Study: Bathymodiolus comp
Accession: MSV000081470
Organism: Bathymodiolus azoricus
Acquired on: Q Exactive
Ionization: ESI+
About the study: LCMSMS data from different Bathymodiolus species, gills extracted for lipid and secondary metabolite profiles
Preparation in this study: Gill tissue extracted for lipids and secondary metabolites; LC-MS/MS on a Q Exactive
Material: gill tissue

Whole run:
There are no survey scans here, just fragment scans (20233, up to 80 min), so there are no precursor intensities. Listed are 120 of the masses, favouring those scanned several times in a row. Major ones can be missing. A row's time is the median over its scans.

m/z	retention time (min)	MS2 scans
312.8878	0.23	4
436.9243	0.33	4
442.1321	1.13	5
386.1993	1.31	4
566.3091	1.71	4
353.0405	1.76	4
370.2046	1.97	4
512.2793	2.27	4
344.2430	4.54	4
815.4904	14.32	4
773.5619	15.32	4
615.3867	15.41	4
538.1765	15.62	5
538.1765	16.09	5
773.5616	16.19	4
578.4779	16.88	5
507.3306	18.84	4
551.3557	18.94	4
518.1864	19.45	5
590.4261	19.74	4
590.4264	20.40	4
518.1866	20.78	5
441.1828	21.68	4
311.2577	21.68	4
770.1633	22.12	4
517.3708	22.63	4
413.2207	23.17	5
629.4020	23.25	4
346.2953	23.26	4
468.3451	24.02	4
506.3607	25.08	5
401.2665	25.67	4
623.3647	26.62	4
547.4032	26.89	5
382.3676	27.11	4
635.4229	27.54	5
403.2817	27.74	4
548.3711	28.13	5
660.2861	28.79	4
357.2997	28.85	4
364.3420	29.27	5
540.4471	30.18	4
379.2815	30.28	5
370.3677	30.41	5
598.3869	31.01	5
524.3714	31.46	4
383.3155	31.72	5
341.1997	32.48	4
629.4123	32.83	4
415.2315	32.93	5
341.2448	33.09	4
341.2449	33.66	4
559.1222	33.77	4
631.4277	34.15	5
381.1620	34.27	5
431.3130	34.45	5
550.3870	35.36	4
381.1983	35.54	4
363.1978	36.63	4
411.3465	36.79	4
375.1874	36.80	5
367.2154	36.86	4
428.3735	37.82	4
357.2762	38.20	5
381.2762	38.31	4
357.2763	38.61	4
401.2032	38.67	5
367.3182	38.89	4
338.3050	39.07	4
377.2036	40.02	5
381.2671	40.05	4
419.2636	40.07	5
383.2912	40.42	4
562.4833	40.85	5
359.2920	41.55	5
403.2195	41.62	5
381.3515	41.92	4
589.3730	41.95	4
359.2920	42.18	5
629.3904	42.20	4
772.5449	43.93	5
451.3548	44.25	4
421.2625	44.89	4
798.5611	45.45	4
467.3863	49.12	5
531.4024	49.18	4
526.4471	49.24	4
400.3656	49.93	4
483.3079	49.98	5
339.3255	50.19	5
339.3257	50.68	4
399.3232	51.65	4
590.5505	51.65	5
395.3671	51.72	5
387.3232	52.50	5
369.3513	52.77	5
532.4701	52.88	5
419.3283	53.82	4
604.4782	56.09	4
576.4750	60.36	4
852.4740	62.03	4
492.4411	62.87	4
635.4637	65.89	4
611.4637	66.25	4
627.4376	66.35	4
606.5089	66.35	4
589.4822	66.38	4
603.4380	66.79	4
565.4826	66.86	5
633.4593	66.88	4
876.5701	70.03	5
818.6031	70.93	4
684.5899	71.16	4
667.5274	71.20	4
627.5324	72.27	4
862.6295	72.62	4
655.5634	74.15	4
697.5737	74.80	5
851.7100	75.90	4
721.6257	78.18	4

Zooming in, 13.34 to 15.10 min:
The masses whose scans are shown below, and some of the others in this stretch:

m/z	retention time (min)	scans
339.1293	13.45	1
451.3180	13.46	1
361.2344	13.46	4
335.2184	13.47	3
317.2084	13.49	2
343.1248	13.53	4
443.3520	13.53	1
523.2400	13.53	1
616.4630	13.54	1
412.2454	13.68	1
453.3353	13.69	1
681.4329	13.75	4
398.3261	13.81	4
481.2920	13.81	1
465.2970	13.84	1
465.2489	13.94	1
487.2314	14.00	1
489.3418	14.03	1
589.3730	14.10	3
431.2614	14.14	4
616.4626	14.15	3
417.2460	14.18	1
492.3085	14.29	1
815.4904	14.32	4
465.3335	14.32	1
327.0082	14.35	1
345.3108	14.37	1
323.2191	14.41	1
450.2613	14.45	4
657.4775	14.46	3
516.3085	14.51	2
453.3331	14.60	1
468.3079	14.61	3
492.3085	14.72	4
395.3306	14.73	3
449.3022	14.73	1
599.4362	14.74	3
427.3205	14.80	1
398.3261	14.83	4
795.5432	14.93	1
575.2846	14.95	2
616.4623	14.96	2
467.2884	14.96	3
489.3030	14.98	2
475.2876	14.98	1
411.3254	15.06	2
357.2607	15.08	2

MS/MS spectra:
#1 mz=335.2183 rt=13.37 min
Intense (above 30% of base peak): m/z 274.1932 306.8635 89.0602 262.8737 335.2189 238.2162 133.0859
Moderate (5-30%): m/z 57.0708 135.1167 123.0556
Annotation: By mass alone: 135.1167 C10H15+, 133.0859 C6H13O3+, 123.0556 C6H7N2O+, 89.0602 C4H9O2+. Commonly read as 133.0859 (polyethylene glycol unit), 89.0602 (polyethylene glycol unit), though other structures fit.

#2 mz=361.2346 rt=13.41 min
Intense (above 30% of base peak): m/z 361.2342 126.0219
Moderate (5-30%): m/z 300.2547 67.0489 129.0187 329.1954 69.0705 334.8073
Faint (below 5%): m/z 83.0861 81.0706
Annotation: By mass alone: 129.0187 C5H5O4+, 83.0861 C6H11+, 81.0706 C6H9+, 69.0705 C5H9+.

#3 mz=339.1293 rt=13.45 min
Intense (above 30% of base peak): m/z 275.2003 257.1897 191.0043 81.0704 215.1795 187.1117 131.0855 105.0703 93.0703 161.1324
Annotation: By mass alone: 131.0855 C10H11+, 105.0703 C8H9+, 93.0703 C7H9+, 81.0704 C6H9+.

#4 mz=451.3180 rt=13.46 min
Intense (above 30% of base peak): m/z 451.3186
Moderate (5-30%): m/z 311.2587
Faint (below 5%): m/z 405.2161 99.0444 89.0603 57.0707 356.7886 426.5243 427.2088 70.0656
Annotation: By mass alone: 99.0444 C5H7O2+, 89.0603 C4H9O2+, 70.0656 C4H8N+. Commonly read as 89.0603 (polyethylene glycol unit), 70.0656 (proline immonium), though other structures fit.

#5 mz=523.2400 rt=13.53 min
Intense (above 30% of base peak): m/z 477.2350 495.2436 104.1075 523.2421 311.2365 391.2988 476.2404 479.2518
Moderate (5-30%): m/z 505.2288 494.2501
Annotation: Mass differences fit CO2 to 479.2518, CH2O2 to 477.2350. By mass alone: 104.1075 C5H14NO+. Commonly read as 104.1075 (choline), though other structures fit.

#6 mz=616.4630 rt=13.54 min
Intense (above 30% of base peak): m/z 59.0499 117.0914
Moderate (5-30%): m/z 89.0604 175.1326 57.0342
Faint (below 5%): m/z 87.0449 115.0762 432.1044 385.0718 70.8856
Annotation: Tentatively PPG (10), CC(O)COC(C)COC(C)COC(C)COC(C)COC(C)COC(C)COC(C)COC(C)COC(C)CO (C30H62O11, [M+NH4]+). Class: Organooxygen compounds.
Peak formulas, by exact mass:
- m/z 57.0342 C3H5O+
- m/z 59.0499 C3H7O+
- m/z 87.0449 C4H7O2+
- m/z 89.0604 C4H9O2+
- m/z 115.0762 C6H11O2+
- m/z 117.0914 C6H13O2+
- m/z 175.1326 C9H19O3+
Ranked candidates for C30H62O11 [M+NH4]+:
- PPG (10), CC(O)COC(C)COC(C)COC(C)COC(C)COC(C)COC(C)COC(C)COC(C)COC(C)CO 0.57
- CC(O)COC(C)COC(C)COC(C)COC(C)COCC(C)OCC(C)OCC(C)OCC(C)OCC(C)O 0.06
- something else 0.37

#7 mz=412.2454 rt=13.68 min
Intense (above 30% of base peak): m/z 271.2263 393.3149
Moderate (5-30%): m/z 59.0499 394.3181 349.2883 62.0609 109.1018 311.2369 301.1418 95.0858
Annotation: Lipid: LPE 13:0 (C18H38NO7P, [M+H]+).
Peak formulas, by exact mass:
- m/z 59.0499 C3H7O+
- m/z 62.0609 C2H8NO+
- m/z 95.0858 C7H11+
- m/z 109.1018 C8H13+
- m/z 301.1418 C11H26O7P+

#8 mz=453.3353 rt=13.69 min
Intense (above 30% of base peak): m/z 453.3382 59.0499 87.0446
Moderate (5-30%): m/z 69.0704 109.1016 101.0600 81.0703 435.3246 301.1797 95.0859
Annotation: By mass alone: 109.1016 C8H13+, 101.0600 C5H9O2+, 95.0859 C7H11+, 87.0446 C4H7O2+, 81.0703 C6H9+, 69.0704 C5H9+.

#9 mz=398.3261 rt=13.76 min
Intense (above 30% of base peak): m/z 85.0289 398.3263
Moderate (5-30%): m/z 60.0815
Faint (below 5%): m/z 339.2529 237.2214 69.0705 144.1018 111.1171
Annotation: Fragments are those of a acylcarnitine. Mass fits CAR 16:1, C23H43NO4, as [M+H]+.
Peak formulas, by exact mass:
- m/z 60.0815 C3H10N+
- m/z 85.0289 C4H5O2+
- m/z 339.2529 C20H35O4+ (loss of C3H9N)
- m/z 398.3263 C23H44NO4+ precursor

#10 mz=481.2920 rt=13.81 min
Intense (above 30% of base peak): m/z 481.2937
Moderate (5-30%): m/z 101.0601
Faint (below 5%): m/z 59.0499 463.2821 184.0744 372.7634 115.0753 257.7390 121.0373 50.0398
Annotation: Mass differences fit H2O to 463.2821. By mass alone: 115.0753 C6H11O2+, 101.0601 C5H9O2+.

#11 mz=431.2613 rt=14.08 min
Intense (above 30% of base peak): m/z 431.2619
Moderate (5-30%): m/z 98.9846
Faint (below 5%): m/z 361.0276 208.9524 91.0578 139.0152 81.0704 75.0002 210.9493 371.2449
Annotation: Ion formula C20H40NaO8+; adduct and structure open. This ion alone may not settle the call.
Peak formulas, by exact mass:
- m/z 81.0704 C6H9+
- m/z 371.2449 C20H35O6+
- m/z 431.2619 C20H40NaO8+ precursor

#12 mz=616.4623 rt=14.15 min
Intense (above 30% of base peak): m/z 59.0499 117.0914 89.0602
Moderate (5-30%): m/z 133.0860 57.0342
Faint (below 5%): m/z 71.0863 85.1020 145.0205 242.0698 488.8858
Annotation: [M+NH4]+ of C30H62O11: PPG (10), CC(O)COC(C)COC(C)COC(C)COC(C)COC(C)COC(C)COC(C)COC(C)COC(C)CO, or an isomer much like it. Class: Organooxygen compounds.
Peak formulas, by exact mass:
- m/z 57.0342 C3H5O+
- m/z 59.0499 C3H7O+
- m/z 71.0863 C5H11+
- m/z 85.1020 C6H13+
- m/z 89.0602 C4H9O2+
- m/z 117.0914 C6H13O2+
- m/z 133.0860 C6H13O3+
Ranked candidates for C30H62O11 [M+NH4]+:
- PPG (10), CC(O)COC(C)COC(C)COC(C)COC(C)COC(C)COC(C)COC(C)COC(C)COC(C)CO 0.34
- something else 0.66

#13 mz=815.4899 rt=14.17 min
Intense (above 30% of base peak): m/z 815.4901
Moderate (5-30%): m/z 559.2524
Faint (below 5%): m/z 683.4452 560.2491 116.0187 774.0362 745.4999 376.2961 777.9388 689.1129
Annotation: Tentative composition C44H72NaO12+. A better scan would help confirm this.
Peak formulas, by exact mass:
- m/z 559.2524 C28H40NaO10+
- m/z 815.4901 C44H72NaO12+ precursor

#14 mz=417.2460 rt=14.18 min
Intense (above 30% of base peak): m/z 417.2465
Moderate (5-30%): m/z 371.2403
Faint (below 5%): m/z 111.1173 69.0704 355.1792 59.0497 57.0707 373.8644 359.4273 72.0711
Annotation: Ranked ion formulas (unconfirmed): C25H37O3S+ 0.25. By mass alone: 111.1173 C8H15+, 69.0704 C5H9+, 59.0497 C3H7O+.

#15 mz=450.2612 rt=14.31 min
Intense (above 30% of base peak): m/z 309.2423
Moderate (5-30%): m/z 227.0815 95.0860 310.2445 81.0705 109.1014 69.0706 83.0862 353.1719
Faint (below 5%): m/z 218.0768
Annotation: lysophosphatidylethanolamine; LPE 16:2; C21H40NO7P; [M+H]+.
Peak formulas, by exact mass:
- m/z 69.0706 C5H9+
- m/z 81.0705 C6H9+
- m/z 83.0862 C6H11+
- m/z 95.0860 C7H11+
- m/z 109.1014 C8H13+
- m/z 309.2423 C19H33O3+

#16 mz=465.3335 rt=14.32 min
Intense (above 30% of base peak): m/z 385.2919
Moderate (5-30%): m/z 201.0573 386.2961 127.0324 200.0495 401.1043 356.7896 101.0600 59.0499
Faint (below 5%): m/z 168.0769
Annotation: By mass alone: 101.0600 C5H9O2+, 59.0499 C3H7O+.

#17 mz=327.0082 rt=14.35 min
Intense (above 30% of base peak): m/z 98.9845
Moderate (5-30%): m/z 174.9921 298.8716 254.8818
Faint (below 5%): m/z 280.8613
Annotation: Tentative composition C9H19Cl3O4P+. Class: Organic phosphoric acids and derivatives.
Ranked candidates for C9H18Cl3O4P [M+H]+:
- Tris(1-chloro-2-propyl)phosphate, CC(CCl)OP(=O)(OC(C)CCl)OC(C)CCl 0.22
- something else 0.78

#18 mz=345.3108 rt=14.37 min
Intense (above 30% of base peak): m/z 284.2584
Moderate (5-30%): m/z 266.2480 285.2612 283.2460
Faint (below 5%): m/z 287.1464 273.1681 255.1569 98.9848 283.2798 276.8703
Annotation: Ranked ion formulas (unconfirmed): C19H41N2O3+ 0.49.

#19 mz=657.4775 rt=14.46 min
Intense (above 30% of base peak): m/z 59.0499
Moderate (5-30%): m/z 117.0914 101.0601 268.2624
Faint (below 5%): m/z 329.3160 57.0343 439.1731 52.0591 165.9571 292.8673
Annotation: Tentative composition C33H69O12+. This spectrum alone may not be enough to confirm it.
Peak formulas, by exact mass:
- m/z 57.0343 C3H5O+
- m/z 59.0499 C3H7O+
- m/z 101.0601 C5H9O2+
- m/z 117.0914 C6H13O2+
Ranked candidates for C33H68O12 [M+H]+:
- PPG (11), CC(O)COC(C)COC(C)COC(C)COC(C)COC(C)COC(C)COC(C)COC(C)COC(C)COC(C)CO 0.37
- something else 0.63

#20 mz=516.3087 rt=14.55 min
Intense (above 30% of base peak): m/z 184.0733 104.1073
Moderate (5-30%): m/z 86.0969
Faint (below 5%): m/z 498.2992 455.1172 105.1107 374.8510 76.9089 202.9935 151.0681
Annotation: LPC 18:4, C26H46NO7P, [M+H]+; lysophosphatidylcholine by its class-specific fragments.
Peak formulas, by exact mass:
- m/z 86.0969 C5H12N+
- m/z 104.1073 C5H14NO+
- m/z 184.0733 C5H15NO4P+

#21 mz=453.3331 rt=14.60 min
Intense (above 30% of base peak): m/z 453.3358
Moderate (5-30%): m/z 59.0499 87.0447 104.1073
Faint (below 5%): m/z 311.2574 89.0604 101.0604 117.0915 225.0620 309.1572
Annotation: Ranked ion formulas (unconfirmed): C25H45N2O5+ 0.16. By mass alone: 117.0915 C6H13O2+, 104.1073 C5H14NO+, 101.0604 C5H9O2+, 89.0604 C4H9O2+, 87.0447 C4H7O2+, 59.0499 C3H7O+. Commonly read as 104.1073 (choline), 89.0604 (polyethylene glycol unit), though other structures fit.

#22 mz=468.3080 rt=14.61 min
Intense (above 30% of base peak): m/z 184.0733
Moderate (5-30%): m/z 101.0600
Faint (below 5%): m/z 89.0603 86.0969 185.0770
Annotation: Ion formula C22H47NO7P+; adduct and structure open. Class: Glycerophospholipids.
Peak formulas, by exact mass:
- m/z 101.0600 C5H9O2+
- m/z 184.0733 C5H15NO4P+

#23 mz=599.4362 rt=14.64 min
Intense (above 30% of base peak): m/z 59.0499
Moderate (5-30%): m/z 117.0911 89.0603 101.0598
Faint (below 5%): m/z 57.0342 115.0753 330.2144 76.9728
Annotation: Tentatively CC(O)COC(C)COC(C)COC(C)COC(C)COCC(C)OCC(C)OCC(C)OCC(C)OCC(C)O or a related isomer (C30H62O11, [M+H]+). Class: Organooxygen compounds.
Peak formulas, by exact mass:
- m/z 57.0342 C3H5O+
- m/z 59.0499 C3H7O+
- m/z 89.0603 C4H9O2+
- m/z 101.0598 C5H9O2+
- m/z 117.0911 C6H13O2+

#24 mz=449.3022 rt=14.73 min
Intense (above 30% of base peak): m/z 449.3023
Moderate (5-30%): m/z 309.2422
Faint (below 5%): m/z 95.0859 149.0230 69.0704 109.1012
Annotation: Ion formula C28H42NaO3+; adduct and structure open. This ion alone may not settle the call.
Peak formulas, by exact mass:
- m/z 69.0704 C5H9+
- m/z 95.0859 C7H11+
- m/z 109.1012 C8H13+
- m/z 149.0230 C8H5O3+
- m/z 309.2422 C19H33O3+
- m/z 449.3023 C28H42NaO3+ precursor

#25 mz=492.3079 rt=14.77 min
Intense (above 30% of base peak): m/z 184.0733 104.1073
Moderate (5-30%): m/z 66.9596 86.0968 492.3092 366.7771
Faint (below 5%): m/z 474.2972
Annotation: Level 3: LPC 16:2 | C24H46NO7P | [M+H]+.
Peak formulas, by exact mass:
- m/z 86.0968 C5H12N+
- m/z 104.1073 C5H14NO+
- m/z 184.0733 C5H15NO4P+
- m/z 492.3092 C24H47NO7P+ precursor

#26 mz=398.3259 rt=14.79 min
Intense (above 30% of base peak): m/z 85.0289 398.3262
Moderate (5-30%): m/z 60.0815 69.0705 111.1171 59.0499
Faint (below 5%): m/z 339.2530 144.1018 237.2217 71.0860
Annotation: Level 3: CAR 16:1 | C23H43NO4 | [M+H]+.
Peak formulas, by exact mass:
- m/z 59.0499 C3H7O+
- m/z 60.0815 C3H10N+
- m/z 69.0705 C5H9+
- m/z 85.0289 C4H5O2+
- m/z 111.1171 C8H15+
- m/z 339.2530 C20H35O4+ (loss of C3H9N)
- m/z 398.3262 C23H44NO4+ precursor

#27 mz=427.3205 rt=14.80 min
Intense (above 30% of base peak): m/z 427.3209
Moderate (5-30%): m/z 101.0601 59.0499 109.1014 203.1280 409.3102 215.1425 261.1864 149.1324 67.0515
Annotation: Ion formula C28H43O3+; adduct and structure open.
Peak formulas, by exact mass:
- m/z 59.0499 C3H7O+
- m/z 101.0601 C5H9O2+
- m/z 109.1014 C8H13+
- m/z 149.1324 C11H17+
- m/z 261.1864 C17H25O2+
- m/z 409.3102 C28H41O2+ (loss of H2O)
- m/z 427.3209 C28H43O3+ precursor

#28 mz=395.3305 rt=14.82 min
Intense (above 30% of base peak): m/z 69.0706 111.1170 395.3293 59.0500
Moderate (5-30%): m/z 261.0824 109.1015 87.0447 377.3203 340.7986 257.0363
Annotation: Mass differences fit H2O to 377.3203. By mass alone: 111.1170 C8H15+, 109.1015 C8H13+, 87.0447 C4H7O2+, 69.0706 C5H9+.

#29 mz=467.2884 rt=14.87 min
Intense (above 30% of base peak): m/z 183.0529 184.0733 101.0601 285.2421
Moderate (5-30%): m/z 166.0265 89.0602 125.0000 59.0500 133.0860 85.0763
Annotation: Tentatively the lipid LPE 16:2 (C21H40NO7P, [M+NH4]+). This ion alone may not settle the call.
Peak formulas, by exact mass:
- m/z 59.0500 C3H7O+
- m/z 85.0763 C4H9N2+
- m/z 89.0602 C4H9O2+
- m/z 101.0601 C5H9O2+
- m/z 125.0000 C2H6O4P+
- m/z 133.0860 C6H13O3+
- m/z 166.0265 C4H9NO4P+
- m/z 183.0529 C4H12N2O4P+
- m/z 184.0733 C5H15NO4P+

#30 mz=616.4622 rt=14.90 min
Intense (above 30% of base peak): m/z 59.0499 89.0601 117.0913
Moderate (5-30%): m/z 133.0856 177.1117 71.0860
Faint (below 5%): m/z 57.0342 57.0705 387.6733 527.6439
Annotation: [M+NH4]+ of C30H62O11: PPG (10), CC(O)COC(C)COC(C)COC(C)COC(C)COC(C)COC(C)COC(C)COC(C)COC(C)CO, or an isomer much like it. Class: Organooxygen compounds.
Peak formulas, by exact mass:
- m/z 57.0342 C3H5O+
- m/z 57.0705 C4H9+
- m/z 59.0499 C3H7O+
- m/z 71.0860 C5H11+
- m/z 89.0601 C4H9O2+
- m/z 117.0913 C6H13O2+
- m/z 133.0856 C6H13O3+
- m/z 177.1117 C8H17O4+
Ranked candidates for C30H62O11 [M+NH4]+:
- PPG (10), CC(O)COC(C)COC(C)COC(C)COC(C)COC(C)COC(C)COC(C)COC(C)COC(C)CO 0.34
- something else 0.66

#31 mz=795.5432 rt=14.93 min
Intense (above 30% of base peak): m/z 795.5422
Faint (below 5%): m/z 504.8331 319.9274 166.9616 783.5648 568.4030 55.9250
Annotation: Tentative composition C39H80NaO14+. This ion alone may not settle the call.

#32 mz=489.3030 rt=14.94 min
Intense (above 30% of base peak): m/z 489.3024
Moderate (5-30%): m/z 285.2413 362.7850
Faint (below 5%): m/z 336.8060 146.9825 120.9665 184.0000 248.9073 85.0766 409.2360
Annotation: Ion formula C23H46NaO9+; adduct and structure open. This ion alone may not settle the call.

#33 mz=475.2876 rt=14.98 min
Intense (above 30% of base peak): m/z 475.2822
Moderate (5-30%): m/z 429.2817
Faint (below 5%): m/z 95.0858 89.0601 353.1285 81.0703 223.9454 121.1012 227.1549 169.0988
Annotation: By mass alone: 121.1012 C9H13+, 95.0858 C7H11+, 89.0601 C4H9O2+, 81.0703 C6H9+. Commonly read as 89.0601 (polyethylene glycol unit), though other structures fit.

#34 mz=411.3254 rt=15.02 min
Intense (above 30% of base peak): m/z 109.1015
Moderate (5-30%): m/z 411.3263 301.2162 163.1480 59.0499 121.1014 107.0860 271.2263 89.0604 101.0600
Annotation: Ion formula C28H43O2+; adduct and structure open.
Peak formulas, by exact mass:
- m/z 59.0499 C3H7O+
- m/z 101.0600 C5H9O2+
- m/z 107.0860 C8H11+
- m/z 109.1015 C8H13+
- m/z 121.1014 C9H13+
- m/z 163.1480 C12H19+
- m/z 301.2162 C20H29O2+
- m/z 411.3263 C28H43O2+ precursor

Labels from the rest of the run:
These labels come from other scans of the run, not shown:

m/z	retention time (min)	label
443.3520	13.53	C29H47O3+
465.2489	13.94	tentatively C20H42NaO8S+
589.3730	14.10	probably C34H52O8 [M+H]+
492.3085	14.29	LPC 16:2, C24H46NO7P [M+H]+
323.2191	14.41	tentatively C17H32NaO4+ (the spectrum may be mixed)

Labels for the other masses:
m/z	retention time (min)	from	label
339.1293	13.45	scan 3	unknown
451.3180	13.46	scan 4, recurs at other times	unknown (perhaps background, or a peak's tail)
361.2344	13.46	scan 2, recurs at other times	unknown (perhaps background, or a peak's tail)
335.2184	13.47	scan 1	unknown
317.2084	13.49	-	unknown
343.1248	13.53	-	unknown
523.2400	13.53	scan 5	unknown
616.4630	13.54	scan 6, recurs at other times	tentatively PPG (10), C30H62O11 [M+NH4]+, usually a lab contaminant (perhaps background, or a peak's tail)
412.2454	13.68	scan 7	LPE 13:0, C18H38NO7P [M+H]+
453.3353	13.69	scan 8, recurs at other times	unknown (perhaps background, or a peak's tail)
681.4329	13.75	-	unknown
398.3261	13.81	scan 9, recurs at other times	CAR 16:1, C23H43NO4 [M+H]+ (perhaps background, or a peak's tail)
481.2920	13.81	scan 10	unknown
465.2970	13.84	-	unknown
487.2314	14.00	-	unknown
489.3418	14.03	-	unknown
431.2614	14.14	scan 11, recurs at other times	probably C20H40NaO8+ (perhaps background, or a peak's tail)
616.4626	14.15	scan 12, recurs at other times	PPG (10) or an isomer, C30H62O11 [M+NH4]+, usually a lab contaminant (perhaps background, or a peak's tail)
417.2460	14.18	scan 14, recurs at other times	unknown (perhaps background, or a peak's tail)
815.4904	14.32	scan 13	tentatively C44H72NaO12+
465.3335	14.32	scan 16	unknown
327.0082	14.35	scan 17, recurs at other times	tentatively C9H19Cl3O4P+ (perhaps background, or a peak's tail)
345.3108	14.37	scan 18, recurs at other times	unknown (perhaps background, or a peak's tail)
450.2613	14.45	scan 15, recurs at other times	LPE 16:2, C21H40NO7P [M+H]+ (perhaps background, or a peak's tail)
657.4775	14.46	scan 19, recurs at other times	tentatively C33H69O12+ (perhaps background, or a peak's tail)
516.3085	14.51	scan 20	LPC 18:4, C26H46NO7P [M+H]+
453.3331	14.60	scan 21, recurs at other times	unknown (perhaps background, or a peak's tail)
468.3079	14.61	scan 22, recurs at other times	C22H47NO7P+ (perhaps background, or a peak's tail)
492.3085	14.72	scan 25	LPC 16:2, C24H46NO7P [M+H]+
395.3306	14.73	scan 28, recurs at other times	unknown (perhaps background, or a peak's tail)
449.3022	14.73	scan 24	probably C28H42NaO3+
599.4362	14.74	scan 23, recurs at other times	tentatively CC(O)COC(C)COC(C)COC(C)COC(C)COCC(C)OCC(C)OCC(C)OCC(C)OCC(C)O or an isomer, C30H62O11 [M+H]+, usually a lab contaminant (perhaps background, or a peak's tail)
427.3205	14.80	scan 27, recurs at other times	C28H43O3+ (perhaps background, or a peak's tail)
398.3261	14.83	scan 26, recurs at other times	CAR 16:1, C23H43NO4 [M+H]+ (perhaps background, or a peak's tail)
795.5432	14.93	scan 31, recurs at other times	tentatively C39H80NaO14+ (perhaps background, or a peak's tail)
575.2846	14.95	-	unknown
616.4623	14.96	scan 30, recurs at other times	PPG (10) or an isomer, C30H62O11 [M+NH4]+, usually a lab contaminant (perhaps background, or a peak's tail)
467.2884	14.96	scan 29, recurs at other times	tentatively LPE 16:2, C21H40NO7P [M+NH4]+ (perhaps background, or a peak's tail)
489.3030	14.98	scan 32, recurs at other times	probably C23H46NaO9+ (perhaps background, or a peak's tail)
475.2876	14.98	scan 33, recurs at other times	unknown (perhaps background, or a peak's tail)
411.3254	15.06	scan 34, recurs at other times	C28H43O2+ (perhaps background, or a peak's tail)
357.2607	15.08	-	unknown